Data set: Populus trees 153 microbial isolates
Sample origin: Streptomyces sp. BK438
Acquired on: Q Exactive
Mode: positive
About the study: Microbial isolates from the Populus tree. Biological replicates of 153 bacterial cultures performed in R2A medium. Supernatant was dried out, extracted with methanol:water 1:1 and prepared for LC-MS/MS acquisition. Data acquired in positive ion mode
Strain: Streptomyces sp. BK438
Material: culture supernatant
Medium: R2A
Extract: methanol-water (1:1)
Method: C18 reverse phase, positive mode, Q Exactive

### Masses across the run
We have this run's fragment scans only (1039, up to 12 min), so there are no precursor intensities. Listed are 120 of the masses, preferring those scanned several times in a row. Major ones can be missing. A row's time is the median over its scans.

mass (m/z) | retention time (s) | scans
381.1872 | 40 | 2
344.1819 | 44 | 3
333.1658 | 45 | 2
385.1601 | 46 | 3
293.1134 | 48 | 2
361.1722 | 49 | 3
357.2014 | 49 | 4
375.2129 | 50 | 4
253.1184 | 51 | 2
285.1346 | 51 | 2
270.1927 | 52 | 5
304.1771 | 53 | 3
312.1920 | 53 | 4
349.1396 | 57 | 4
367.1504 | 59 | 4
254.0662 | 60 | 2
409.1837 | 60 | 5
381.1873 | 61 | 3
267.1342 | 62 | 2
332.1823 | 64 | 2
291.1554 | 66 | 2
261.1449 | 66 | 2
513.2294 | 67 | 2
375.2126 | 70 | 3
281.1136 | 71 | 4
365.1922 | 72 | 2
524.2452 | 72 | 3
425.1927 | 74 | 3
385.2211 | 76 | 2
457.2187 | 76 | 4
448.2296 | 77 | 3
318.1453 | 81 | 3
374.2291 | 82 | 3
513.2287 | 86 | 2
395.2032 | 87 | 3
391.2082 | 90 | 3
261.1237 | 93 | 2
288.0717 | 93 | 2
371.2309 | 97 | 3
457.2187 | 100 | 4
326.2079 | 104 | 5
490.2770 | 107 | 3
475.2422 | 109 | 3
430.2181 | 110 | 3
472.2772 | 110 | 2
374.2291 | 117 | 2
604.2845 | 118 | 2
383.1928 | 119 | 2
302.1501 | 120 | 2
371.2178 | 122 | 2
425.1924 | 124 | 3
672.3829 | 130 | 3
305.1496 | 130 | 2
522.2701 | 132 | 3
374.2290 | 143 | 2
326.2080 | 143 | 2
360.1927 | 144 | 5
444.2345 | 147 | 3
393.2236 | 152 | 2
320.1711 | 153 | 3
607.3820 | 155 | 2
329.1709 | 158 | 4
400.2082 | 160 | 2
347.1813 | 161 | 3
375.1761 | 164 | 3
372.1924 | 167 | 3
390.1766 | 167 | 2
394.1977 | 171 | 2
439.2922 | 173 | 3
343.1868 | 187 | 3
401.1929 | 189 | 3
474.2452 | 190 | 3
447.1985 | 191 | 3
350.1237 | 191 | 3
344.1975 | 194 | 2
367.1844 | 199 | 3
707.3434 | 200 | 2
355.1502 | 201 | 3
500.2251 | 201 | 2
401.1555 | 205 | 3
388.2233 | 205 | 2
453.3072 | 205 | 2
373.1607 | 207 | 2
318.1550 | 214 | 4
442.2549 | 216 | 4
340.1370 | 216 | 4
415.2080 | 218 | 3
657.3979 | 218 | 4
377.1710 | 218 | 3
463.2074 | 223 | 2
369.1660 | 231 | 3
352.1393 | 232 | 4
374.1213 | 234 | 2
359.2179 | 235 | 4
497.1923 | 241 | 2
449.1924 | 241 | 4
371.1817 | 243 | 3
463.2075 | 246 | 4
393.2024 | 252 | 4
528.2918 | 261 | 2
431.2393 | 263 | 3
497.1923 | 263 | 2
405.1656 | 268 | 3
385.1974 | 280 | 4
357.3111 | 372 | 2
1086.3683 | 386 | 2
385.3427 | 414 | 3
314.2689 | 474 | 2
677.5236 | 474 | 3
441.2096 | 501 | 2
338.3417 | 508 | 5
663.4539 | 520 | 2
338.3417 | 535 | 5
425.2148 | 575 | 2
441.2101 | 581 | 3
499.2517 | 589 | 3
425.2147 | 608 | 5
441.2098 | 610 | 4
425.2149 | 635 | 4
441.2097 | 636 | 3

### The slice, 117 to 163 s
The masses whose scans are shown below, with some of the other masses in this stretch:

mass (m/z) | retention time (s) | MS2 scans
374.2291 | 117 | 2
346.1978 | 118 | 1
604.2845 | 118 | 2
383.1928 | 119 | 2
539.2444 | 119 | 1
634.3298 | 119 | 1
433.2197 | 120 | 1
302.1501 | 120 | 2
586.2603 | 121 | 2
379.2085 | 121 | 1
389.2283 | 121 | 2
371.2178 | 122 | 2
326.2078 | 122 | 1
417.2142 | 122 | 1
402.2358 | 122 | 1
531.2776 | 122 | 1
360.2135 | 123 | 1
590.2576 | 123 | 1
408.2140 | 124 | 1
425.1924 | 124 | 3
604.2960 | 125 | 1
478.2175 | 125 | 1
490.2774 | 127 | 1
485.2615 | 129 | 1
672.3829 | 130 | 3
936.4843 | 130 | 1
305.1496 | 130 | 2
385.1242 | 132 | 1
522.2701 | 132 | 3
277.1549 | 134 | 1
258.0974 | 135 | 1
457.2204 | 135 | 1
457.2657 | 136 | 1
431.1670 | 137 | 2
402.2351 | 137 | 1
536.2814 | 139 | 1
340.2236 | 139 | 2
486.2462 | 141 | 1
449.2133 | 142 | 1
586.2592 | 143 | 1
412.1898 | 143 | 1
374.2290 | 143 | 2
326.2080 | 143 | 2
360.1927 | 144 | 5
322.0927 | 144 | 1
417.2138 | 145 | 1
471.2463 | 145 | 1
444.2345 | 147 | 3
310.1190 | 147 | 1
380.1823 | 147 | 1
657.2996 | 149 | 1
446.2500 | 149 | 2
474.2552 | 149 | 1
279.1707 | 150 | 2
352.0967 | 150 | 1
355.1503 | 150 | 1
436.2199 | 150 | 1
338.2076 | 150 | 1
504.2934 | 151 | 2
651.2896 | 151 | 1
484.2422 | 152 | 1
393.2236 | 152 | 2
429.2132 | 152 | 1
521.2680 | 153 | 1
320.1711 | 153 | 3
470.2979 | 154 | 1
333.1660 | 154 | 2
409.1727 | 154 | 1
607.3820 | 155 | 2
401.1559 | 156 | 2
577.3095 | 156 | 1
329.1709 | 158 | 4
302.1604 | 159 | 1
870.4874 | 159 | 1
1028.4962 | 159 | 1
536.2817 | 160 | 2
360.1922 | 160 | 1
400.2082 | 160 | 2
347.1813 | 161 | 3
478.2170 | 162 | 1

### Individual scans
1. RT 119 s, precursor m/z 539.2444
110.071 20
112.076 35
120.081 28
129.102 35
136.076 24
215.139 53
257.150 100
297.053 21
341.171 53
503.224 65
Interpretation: Ion C22H39N2O13+, likely [M+H]+ of C22H38N2O13; structure open. Confidence 0.91.
Peak formulas, by exact mass:
- 112.076 C6H10NO+
- 136.076 C8H10NO+
- 215.139 C10H19N2O3+
- 257.150 C12H21N2O4+
- 341.171 C16H25N2O6+
- 503.224 C22H35N2O11+ loss of 2 H2O

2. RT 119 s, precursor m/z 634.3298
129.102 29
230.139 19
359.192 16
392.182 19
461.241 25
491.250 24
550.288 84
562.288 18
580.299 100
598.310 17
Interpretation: Losses from the precursor: 2 H2O to 598.310, 3 H2O to 580.299. No confident formula. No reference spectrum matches.

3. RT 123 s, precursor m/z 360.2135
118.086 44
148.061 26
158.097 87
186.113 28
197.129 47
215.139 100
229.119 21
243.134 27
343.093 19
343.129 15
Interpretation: Ion C16H30N3O6+, likely [M+H]+ of C16H29N3O6; structure open. Confidence 0.97.
Peak formulas, by exact mass:
- 118.086 C5H12NO2+
- 148.061 C5H10NO4+
- 158.097 C11H12N+
- 186.113 C9H16NO3+
- 197.129 C10H17N2O2+
- 215.139 C10H19N2O3+
- 229.119 C10H17N2O4+
- 243.134 C11H19N2O4+

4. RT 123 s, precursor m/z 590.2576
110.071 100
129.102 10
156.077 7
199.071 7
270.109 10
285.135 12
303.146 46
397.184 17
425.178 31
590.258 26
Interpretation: Ion C26H36N7O9+, likely [M+H]+ of C26H35N7O9; structure open. Confidence 0.99. Class: Polypeptides.
Peak formulas, by exact mass:
- 110.071 C5H8N3+
- 156.077 C6H10N3O2+
- 199.071 C8H11N2O4+
- 270.109 C11H16N3O5+
- 285.135 C15H17N4O2+
- 303.146 C15H19N4O3+
- 397.184 C16H25N6O6+
- 425.178 C17H25N6O7+
- 590.258 C26H36N7O9+ (precursor)
Possible structures for C26H35N7O9 [M+H]+ (probability):
- CC(NC(=O)C(CO)NC(=O)C(N)CCC(=O)O)C(=O)NC(Cc1cnc[nH]1)C(=O)NC(Cc1ccccc1)C(=O)O (in silico) (0.21)
- none of these (0.79)

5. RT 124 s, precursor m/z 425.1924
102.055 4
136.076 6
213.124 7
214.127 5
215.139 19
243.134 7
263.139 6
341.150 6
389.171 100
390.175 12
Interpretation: Ion C20H29N2O8+, likely [M+H]+ of C20H28N2O8; structure open. Confidence 0.91. Class: Carboxylic acids and derivatives.
Peak formulas, by exact mass:
- 102.055 C4H8NO2+
- 136.076 C8H10NO+
- 213.124 C10H17N2O3+
- 215.139 C10H19N2O3+
- 243.134 C11H19N2O4+
- 263.139 C14H19N2O3+
- 341.150 C19H21N2O4+
- 389.171 C20H25N2O6+ loss of 2 H2O
Possible structures for C20H28N2O8 [M+H]+ (probability):
- O=C(O)C(Cc1ccccc1)NC(=O)C1CCCN1CC(=O)C(O)C(O)C(O)CO (in silico) (0.07)
- O=C(O)C(Cc1ccccc1)NC(=O)C1CCCN1CC1(O)OC(CO)C(O)C1O (in silico) (0.06)
- none of these (0.87)

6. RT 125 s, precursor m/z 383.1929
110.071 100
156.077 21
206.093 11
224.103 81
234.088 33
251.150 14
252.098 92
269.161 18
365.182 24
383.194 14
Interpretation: Ion C17H27N4O6+, likely [M+H]+ of C17H26N4O6; structure open. Confidence 0.99. Class: Carboxylic acids and derivatives.
Peak formulas, by exact mass:
- 110.071 C5H8N3+
- 156.077 C6H10N3O2+
- 206.093 C10H12N3O2+
- 224.103 C10H14N3O3+
- 234.088 C11H12N3O3+
- 251.150 C12H19N4O2+
- 252.098 C11H14N3O4+
- 269.161 C12H21N4O3+
- 365.182 C17H25N4O5+ loss of H2O
- 383.194 C17H27N4O6+ (precursor)

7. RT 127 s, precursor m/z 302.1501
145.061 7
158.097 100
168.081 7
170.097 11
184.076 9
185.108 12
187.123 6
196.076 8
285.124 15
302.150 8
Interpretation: Ion C16H20N3O3+, likely [M+H]+ of C16H19N3O3; structure open. Confidence 1.00.
Peak formulas, by exact mass:
- 145.061 C5H9N2O3+
- 158.097 C11H12N+
- 168.081 C12H10N+
- 170.097 C12H12N+
- 184.076 C12H10NO+
- 185.108 C12H13N2+
- 187.123 C12H15N2+
- 196.076 C13H10NO+
- 285.124 C16H17N2O3+ loss of NH3
- 302.150 C16H20N3O3+ (precursor)
Possible structures for C16H19N3O3 [M+H]+ (probability):
- CC(NC(=O)C1Cc2c([nH]c3ccccc23)C(C)N1)C(=O)O (in silico) (0.16)
- none of these (0.84)

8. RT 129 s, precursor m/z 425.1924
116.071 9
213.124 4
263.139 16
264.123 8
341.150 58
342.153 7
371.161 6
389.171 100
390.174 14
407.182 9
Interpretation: Ion C20H29N2O8+, likely [M+H]+ of C20H28N2O8; structure open. Confidence 0.98. Class: Carboxylic acids and derivatives.
Peak formulas, by exact mass:
- 116.071 C5H10NO2+
- 213.124 C10H17N2O3+
- 263.139 C14H19N2O3+
- 264.123 C14H18NO4+
- 341.150 C19H21N2O4+
- 371.161 C20H23N2O5+ loss of 3 H2O
- 389.171 C20H25N2O6+ loss of 2 H2O
- 407.182 C20H27N2O7+ loss of H2O
Possible structures for C20H28N2O8 [M+H]+ (probability):
- O=C(CNC(Cc1ccccc1)C(=O)N1CCCC1C(=O)O)C(O)C(O)C(O)CO (in silico) (0.16)
- O=C(O)C1CCCN1C(=O)C(Cc1ccccc1)NCC1(O)OC(CO)C(O)C1O (in silico) (0.03)
- none of these (0.81)

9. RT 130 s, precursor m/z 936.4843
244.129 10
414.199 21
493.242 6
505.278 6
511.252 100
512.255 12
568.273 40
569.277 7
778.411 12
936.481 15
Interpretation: No confident formula. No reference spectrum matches.

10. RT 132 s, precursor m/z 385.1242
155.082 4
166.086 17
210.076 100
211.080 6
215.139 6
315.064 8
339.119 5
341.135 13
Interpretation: Ion C16H21N2O9+, likely [M+H]+ of C16H20N2O9; structure open. Confidence 0.86. Class: Carboxylic acids and derivatives.
Peak formulas, by exact mass:
- 155.082 C7H11N2O2+
- 166.086 C9H12NO2+
- 210.076 C10H12NO4+
- 339.119 C15H19N2O7+ loss of CH2O2
- 341.135 C15H21N2O7+ loss of CO2

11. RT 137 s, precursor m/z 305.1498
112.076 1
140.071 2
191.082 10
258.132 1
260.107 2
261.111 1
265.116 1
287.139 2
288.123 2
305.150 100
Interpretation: Ion formula probably C16H21N2O4+. Confidence 0.65.
Peak formulas, by exact mass:
- 112.076 C6H10NO+
- 140.071 C7H10NO2+
- 191.082 C10H11N2O2+
- 287.139 C16H19N2O3+ loss of H2O
- 288.123 C16H18NO4+ loss of NH3
- 305.150 C16H21N2O4+ (precursor)

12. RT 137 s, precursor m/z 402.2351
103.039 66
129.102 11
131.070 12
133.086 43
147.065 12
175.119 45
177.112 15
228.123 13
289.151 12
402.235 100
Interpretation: Ion C17H32N5O6+, likely [M+H]+ of C17H31N5O6; structure open. Confidence 0.98.
Peak formulas, by exact mass:
- 103.039 C4H7O3+
- 131.070 C6H11O3+
- 133.086 C6H13O3+
- 147.065 C6H11O4+
- 175.119 C6H15N4O2+
- 177.112 C8H17O4+
- 228.123 C11H18NO4+
- 289.151 C11H21N4O5+
- 402.235 C17H32N5O6+ (precursor)

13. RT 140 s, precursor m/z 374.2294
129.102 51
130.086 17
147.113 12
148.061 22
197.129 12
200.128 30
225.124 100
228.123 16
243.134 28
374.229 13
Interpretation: Ion C17H32N3O6+, likely [M+H]+ of C17H31N3O6; structure open. Confidence 0.97.
Peak formulas, by exact mass:
- 130.086 C6H12NO2+
- 147.113 C6H15N2O2+
- 148.061 C5H10NO4+
- 197.129 C10H17N2O2+
- 200.128 C10H18NO3+
- 225.124 C11H17N2O3+
- 228.123 C11H18NO4+
- 243.134 C11H19N2O4+
- 374.229 C17H32N3O6+ (precursor)

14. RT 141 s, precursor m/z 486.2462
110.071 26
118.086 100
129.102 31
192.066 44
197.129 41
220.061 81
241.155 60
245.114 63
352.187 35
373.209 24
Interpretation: Small ions: 118.086 C5H12NO2+, 110.071 C5H8N3+. Commonly read as 110.071 (histidine immonium), though other structures fit. No confident formula. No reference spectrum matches.

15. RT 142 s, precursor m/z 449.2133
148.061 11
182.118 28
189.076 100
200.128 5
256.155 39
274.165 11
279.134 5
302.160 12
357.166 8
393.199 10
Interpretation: Ion formula probably C19H33N2O10+. Confidence 0.75.
Peak formulas, by exact mass:
- 148.061 C5H10NO4+
- 182.118 C10H16NO2+
- 189.076 C8H13O5+
- 200.128 C10H18NO3+
- 256.155 C13H22NO4+
- 274.165 C13H24NO5+
- 302.160 C14H24NO6+
- 357.166 C16H25N2O7+ loss of C3H8O3

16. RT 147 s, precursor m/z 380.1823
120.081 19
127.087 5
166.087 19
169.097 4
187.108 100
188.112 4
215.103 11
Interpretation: [M+H]+ of C18H25N3O6; probably Asp-Val-Phe, CC(C)C(NC(=O)C(N)CC(=O)O)C(=O)NC(Cc1ccccc1)C(=O)O or a near isomer. Confidence 0.70. Class: Polypeptides.
Peak formulas, by exact mass:
- 127.087 C6H11N2O+
- 166.087 C9H12NO2+
- 169.097 C8H13N2O2+
- 187.108 C8H15N2O3+
- 215.103 C9H15N2O4+

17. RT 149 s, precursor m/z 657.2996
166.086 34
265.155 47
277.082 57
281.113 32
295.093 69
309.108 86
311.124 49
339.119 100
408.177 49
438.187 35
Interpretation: No confident formula. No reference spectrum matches.

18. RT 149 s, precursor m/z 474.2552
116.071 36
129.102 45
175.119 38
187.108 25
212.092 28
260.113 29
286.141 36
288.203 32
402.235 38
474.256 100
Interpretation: Ion C20H36N5O8+, likely [M+H]+ of C20H35N5O8; structure open. A better scan would help confirm this. Confidence 0.81.
Peak formulas, by exact mass:
- 116.071 C5H10NO2+
- 175.119 C6H15N4O2+
- 187.108 C8H15N2O3+
- 212.092 C10H14NO4+
- 260.113 C11H18NO6+
- 286.141 C12H20N3O5+
- 288.203 C12H26N5O3+
- 402.235 C17H32N5O6+ loss of C3H4O2
- 474.256 C20H36N5O8+ (precursor)

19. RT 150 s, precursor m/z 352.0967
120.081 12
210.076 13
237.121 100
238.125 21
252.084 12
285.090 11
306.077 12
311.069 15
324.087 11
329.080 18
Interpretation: No confident formula. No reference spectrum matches.

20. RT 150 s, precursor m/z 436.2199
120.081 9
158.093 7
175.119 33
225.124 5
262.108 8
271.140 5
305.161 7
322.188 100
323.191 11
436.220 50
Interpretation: Ion formula probably C20H30N5O6+. Confidence 0.77.
Peak formulas, by exact mass:
- 158.093 C6H12N3O2+
- 175.119 C6H15N4O2+
- 225.124 C11H17N2O3+
- 262.108 C14H16NO4+
- 271.140 C11H19N4O4+
- 305.161 C15H21N4O3+
- 322.188 C15H24N5O3+
- 436.220 C20H30N5O6+ (precursor)

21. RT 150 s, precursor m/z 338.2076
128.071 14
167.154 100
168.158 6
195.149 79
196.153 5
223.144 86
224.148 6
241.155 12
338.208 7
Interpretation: Ion C17H28N3O4+, likely [M+H]+ of C17H27N3O4; structure open. Confidence 0.89.
Peak formulas, by exact mass:
- 128.071 C6H10NO2+
- 167.154 C10H19N2+
- 195.149 C11H19N2O+
- 223.144 C12H19N2O2+
- 241.155 C12H21N2O3+ loss of C5H7NO
- 338.208 C17H28N3O4+ (precursor)

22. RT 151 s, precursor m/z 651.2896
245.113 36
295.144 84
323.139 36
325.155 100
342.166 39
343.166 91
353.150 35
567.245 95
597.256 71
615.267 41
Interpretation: Ion C30H43N4O12+, likely [M+H]+ of C30H42N4O12; structure open. Confidence 0.77.
Peak formulas, by exact mass:
- 245.113 C10H17N2O5+
- 295.144 C18H19N2O2+
- 323.139 C19H19N2O3+
- 325.155 C19H21N2O3+
- 342.166 C15H24N3O6+
- 343.166 C19H23N2O4+
- 353.150 C20H21N2O4+
- 597.256 C30H37N4O9+ loss of 3 H2O
- 615.267 C30H39N4O10+ loss of 2 H2O

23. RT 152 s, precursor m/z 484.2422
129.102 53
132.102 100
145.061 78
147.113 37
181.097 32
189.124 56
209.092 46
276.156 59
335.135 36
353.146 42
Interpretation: Ion C21H34N5O8+, likely [M+H]+ of C21H33N5O8; structure open. Confidence 0.79.
Peak formulas, by exact mass:
- 132.102 C6H14NO2+
- 145.061 C5H9N2O3+
- 147.113 C6H15N2O2+
- 181.097 C9H13N2O2+
- 189.124 C8H17N2O3+
- 209.092 C10H13N2O3+
- 276.156 C11H22N3O5+
- 335.135 C15H19N4O5+
- 353.146 C15H21N4O6+

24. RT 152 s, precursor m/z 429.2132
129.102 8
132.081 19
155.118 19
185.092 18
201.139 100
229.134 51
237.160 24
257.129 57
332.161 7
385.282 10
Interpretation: Ion C22H29N4O5+, likely [M+H]+ of C22H28N4O5; structure open. Confidence 0.90. Class: Carboxylic acids and derivatives.
Peak formulas, by exact mass:
- 132.081 C9H10N+
- 155.118 C8H15N2O+
- 185.092 C8H13N2O3+
- 201.139 C13H17N2+
- 229.134 C14H17N2O+
- 237.160 C13H21N2O2+
- 257.129 C15H17N2O2+
- 332.161 C17H22N3O4+ loss of C5H7NO

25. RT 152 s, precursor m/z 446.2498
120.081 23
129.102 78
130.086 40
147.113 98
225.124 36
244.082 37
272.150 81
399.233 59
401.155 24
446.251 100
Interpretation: Ion C20H36N3O8+, likely [M+H]+ of C20H35N3O8; structure open. A better scan would help confirm this. Confidence 0.83.
Peak formulas, by exact mass:
- 130.086 C6H12NO2+
- 147.113 C6H15N2O2+
- 225.124 C11H17N2O3+
- 244.082 C10H14NO6+
- 272.150 C13H22NO5+
- 446.251 C20H36N3O8+ (precursor)

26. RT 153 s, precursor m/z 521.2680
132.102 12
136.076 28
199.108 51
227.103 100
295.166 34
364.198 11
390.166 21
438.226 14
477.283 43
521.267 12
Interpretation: Small ions: 136.076 C8H10NO+, 132.102 C6H14NO2+. Commonly read as 136.076 (tyrosine immonium), though other structures fit. No confident formula. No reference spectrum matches.

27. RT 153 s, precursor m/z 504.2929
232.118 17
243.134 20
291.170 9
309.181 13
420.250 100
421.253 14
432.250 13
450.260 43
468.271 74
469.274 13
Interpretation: Losses from the precursor: 2 H2O to 468.271, 3 H2O to 450.260. Candidate ion formulas, none certain: C23H42N3O9+ 0.08. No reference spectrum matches.

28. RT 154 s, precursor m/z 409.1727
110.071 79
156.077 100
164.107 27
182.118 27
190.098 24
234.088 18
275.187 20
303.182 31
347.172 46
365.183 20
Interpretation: Ion formula probably C18H25N4O7+. Possibly formed in the source. Confidence 0.55.
Peak formulas, by exact mass:
- 110.071 C5H8N3+
- 156.077 C6H10N3O2+
- 164.107 C10H14NO+
- 182.118 C10H16NO2+
- 190.098 C10H12N3O+
- 234.088 C11H12N3O3+
- 275.187 C15H23N4O+
- 303.182 C16H23N4O2+
- 347.172 C17H23N4O4+ loss of CH2O3
- 365.183 C17H25N4O5+ loss of CO2

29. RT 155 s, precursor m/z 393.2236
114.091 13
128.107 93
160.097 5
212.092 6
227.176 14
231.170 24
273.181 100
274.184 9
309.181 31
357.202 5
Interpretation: Ion formula probably C17H33N2O8+. Confidence 0.55.
Peak formulas, by exact mass:
- 114.091 C6H12NO+
- 128.107 C7H14NO+
- 160.097 C7H14NO3+
- 212.092 C10H14NO4+
- 227.176 C12H23N2O2+
- 231.170 C11H23N2O3+
- 273.181 C13H25N2O4+
- 309.181 C16H25N2O4+
- 357.202 C17H29N2O6+ loss of 2 H2O

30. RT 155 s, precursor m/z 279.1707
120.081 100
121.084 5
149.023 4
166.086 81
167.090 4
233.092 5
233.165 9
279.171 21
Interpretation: Tentatively H-Leu-Phe-OH, CC(C)CC(N)C(=O)NC(Cc1ccccc1)C(=O)O or a related isomer (C15H22N2O3, [M+H]+). Confidence 0.56.
Peak formulas, by exact mass:
- 149.023 C8H5O3+
- 166.086 C9H12NO2+
- 233.165 C14H21N2O+ loss of CH2O2
- 279.171 C15H23N2O3+ (precursor)

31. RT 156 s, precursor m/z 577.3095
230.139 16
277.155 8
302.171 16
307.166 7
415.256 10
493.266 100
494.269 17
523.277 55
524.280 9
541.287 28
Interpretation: Losses from the precursor: 2 H2O to 541.287, 3 H2O to 523.277. Candidate ion formulas, none certain: C25H45N4O11+ 0.24. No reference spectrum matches.

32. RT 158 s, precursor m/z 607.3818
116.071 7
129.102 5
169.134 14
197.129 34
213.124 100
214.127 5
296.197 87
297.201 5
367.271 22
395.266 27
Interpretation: Tentatively CC(C)C(NC(=O)C1CCCN1)C(=O)NC(C(=O)NC(C(=O)N1CCCC1C(=O)N1CCCC1C(=O)O)C(C)C)C(C)C or a related isomer (C30H50N6O7, [M+H]+). Confidence 0.65.
Peak formulas, by exact mass:
- 116.071 C5H10NO2+
- 169.134 C9H17N2O+
- 197.129 C10H17N2O2+
- 213.124 C10H17N2O3+
- 296.197 C15H26N3O3+
- 367.271 C19H35N4O3+
- 395.266 C20H35N4O4+

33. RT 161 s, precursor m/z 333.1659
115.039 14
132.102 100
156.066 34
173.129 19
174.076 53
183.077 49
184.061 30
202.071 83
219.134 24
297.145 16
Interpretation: Ion C14H25N2O7+, likely [M+H]+ of C14H24N2O7; structure open. Confidence 0.99. Class: Carboxylic acids and derivatives.
Peak formulas, by exact mass:
- 115.039 C5H7O3+
- 132.102 C6H14NO2+
- 156.066 C7H10NO3+
- 173.129 C8H17N2O2+
- 174.076 C7H12NO4+
- 183.077 C8H11N2O3+
- 184.061 C8H10NO4+
- 202.071 C8H12NO5+
- 219.134 C9H19N2O4+
- 297.145 C14H21N2O5+ loss of 2 H2O

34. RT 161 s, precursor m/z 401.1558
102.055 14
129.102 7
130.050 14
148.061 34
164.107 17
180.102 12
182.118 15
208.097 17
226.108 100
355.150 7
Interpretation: Ion C17H25N2O9+, likely [M+H]+ of C17H24N2O9; structure open. Confidence 0.85.
Peak formulas, by exact mass:
- 102.055 C4H8NO2+
- 130.050 C5H8NO3+
- 148.061 C5H10NO4+
- 164.107 C10H14NO+
- 180.102 C10H14NO2+
- 182.118 C10H16NO2+
- 208.097 C11H14NO3+
- 226.108 C11H16NO4+
- 355.150 C16H23N2O7+ loss of CH2O2

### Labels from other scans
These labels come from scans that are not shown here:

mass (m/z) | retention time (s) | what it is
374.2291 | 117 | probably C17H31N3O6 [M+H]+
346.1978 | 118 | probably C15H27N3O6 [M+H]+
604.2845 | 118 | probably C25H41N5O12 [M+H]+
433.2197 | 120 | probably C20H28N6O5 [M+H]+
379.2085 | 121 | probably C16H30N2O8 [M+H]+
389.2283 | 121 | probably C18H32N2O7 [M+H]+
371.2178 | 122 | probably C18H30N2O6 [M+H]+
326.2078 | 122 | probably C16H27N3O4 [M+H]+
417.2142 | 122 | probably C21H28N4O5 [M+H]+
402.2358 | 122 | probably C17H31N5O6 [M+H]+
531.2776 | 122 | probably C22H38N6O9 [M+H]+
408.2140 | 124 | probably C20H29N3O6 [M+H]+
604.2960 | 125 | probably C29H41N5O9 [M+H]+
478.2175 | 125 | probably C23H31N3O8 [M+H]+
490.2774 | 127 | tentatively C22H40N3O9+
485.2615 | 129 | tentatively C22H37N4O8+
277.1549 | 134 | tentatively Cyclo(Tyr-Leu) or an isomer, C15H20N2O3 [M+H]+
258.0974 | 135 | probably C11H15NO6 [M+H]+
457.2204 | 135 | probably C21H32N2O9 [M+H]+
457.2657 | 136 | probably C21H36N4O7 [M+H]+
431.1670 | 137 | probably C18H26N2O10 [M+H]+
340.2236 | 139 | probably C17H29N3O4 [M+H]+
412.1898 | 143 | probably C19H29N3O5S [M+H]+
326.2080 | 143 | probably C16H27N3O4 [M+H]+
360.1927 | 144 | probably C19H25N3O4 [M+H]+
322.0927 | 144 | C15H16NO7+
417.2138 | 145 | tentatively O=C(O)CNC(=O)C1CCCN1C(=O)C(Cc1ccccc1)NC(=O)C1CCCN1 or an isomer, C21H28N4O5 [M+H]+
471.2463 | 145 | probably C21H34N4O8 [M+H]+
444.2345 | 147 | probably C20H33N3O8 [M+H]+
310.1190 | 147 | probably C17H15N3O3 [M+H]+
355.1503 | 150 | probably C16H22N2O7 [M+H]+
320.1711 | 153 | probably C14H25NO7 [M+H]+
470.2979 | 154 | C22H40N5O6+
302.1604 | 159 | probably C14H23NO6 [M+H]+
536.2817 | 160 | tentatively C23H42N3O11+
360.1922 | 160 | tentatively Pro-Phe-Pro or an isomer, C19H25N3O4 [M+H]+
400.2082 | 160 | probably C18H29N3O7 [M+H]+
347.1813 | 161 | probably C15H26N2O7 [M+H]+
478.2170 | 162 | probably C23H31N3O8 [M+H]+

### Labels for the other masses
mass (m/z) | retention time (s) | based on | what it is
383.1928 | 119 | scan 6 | probably C17H26N4O6 [M+H]+
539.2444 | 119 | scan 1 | probably C22H38N2O13 [M+H]+
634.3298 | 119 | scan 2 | unlabelled
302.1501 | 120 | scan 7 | probably C16H19N3O3 [M+H]+
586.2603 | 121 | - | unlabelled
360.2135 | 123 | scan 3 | probably C16H29N3O6 [M+H]+
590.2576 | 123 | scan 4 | probably C26H35N7O9 [M+H]+
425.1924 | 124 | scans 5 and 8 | probably C20H28N2O8 [M+H]+
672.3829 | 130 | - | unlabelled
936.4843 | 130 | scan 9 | unlabelled
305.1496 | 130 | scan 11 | tentatively C16H21N2O4+
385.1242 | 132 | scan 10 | probably C16H20N2O9 [M+H]+
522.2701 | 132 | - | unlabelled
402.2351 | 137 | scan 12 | probably C17H31N5O6 [M+H]+
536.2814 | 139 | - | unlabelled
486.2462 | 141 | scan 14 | unlabelled
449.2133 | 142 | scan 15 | tentatively C19H33N2O10+
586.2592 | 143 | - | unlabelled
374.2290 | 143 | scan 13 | probably C17H31N3O6 [M+H]+
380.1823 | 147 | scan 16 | likely Asp-Val-Phe or an isomer, C18H25N3O6 [M+H]+
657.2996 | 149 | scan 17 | unlabelled
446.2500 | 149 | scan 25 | probably C20H35N3O8 [M+H]+
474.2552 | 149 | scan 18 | probably C20H35N5O8 [M+H]+
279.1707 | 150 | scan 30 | tentatively H-Leu-Phe-OH or an isomer, C15H22N2O3 [M+H]+
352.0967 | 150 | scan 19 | unlabelled
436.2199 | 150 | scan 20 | tentatively C20H30N5O6+
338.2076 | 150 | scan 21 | probably C17H27N3O4 [M+H]+
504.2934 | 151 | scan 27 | unlabelled
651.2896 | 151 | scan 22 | probably C30H42N4O12 [M+H]+
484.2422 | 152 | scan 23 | probably C21H33N5O8 [M+H]+
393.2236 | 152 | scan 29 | tentatively C17H33N2O8+
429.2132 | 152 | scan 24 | probably C22H28N4O5 [M+H]+
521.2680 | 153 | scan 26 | unlabelled
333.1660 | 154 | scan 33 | probably C14H24N2O7 [M+H]+
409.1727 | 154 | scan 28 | tentatively C18H25N4O7+
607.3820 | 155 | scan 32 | tentatively CC(C)C(NC(=O)C1CCCN1)C(=O)NC(C(=O)NC(C(=O)N1CCCC1C(=O)N1CCCC1C(=O)O)C(C)C)C(C)C or an isomer, C30H50N6O7 [M+H]+
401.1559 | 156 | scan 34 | probably C17H24N2O9 [M+H]+
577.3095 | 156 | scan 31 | unlabelled
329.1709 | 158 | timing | probably [M+H-H2O]+ of the molecule that gives 347.1813 (C15H26N2O7)
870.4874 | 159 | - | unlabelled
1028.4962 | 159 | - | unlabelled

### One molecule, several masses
- At 161 s, 2 masses probably come from one molecule, C15H26N2O7: 347.1813 [M+H]+ and 329.1709 [M+H-H2O]+.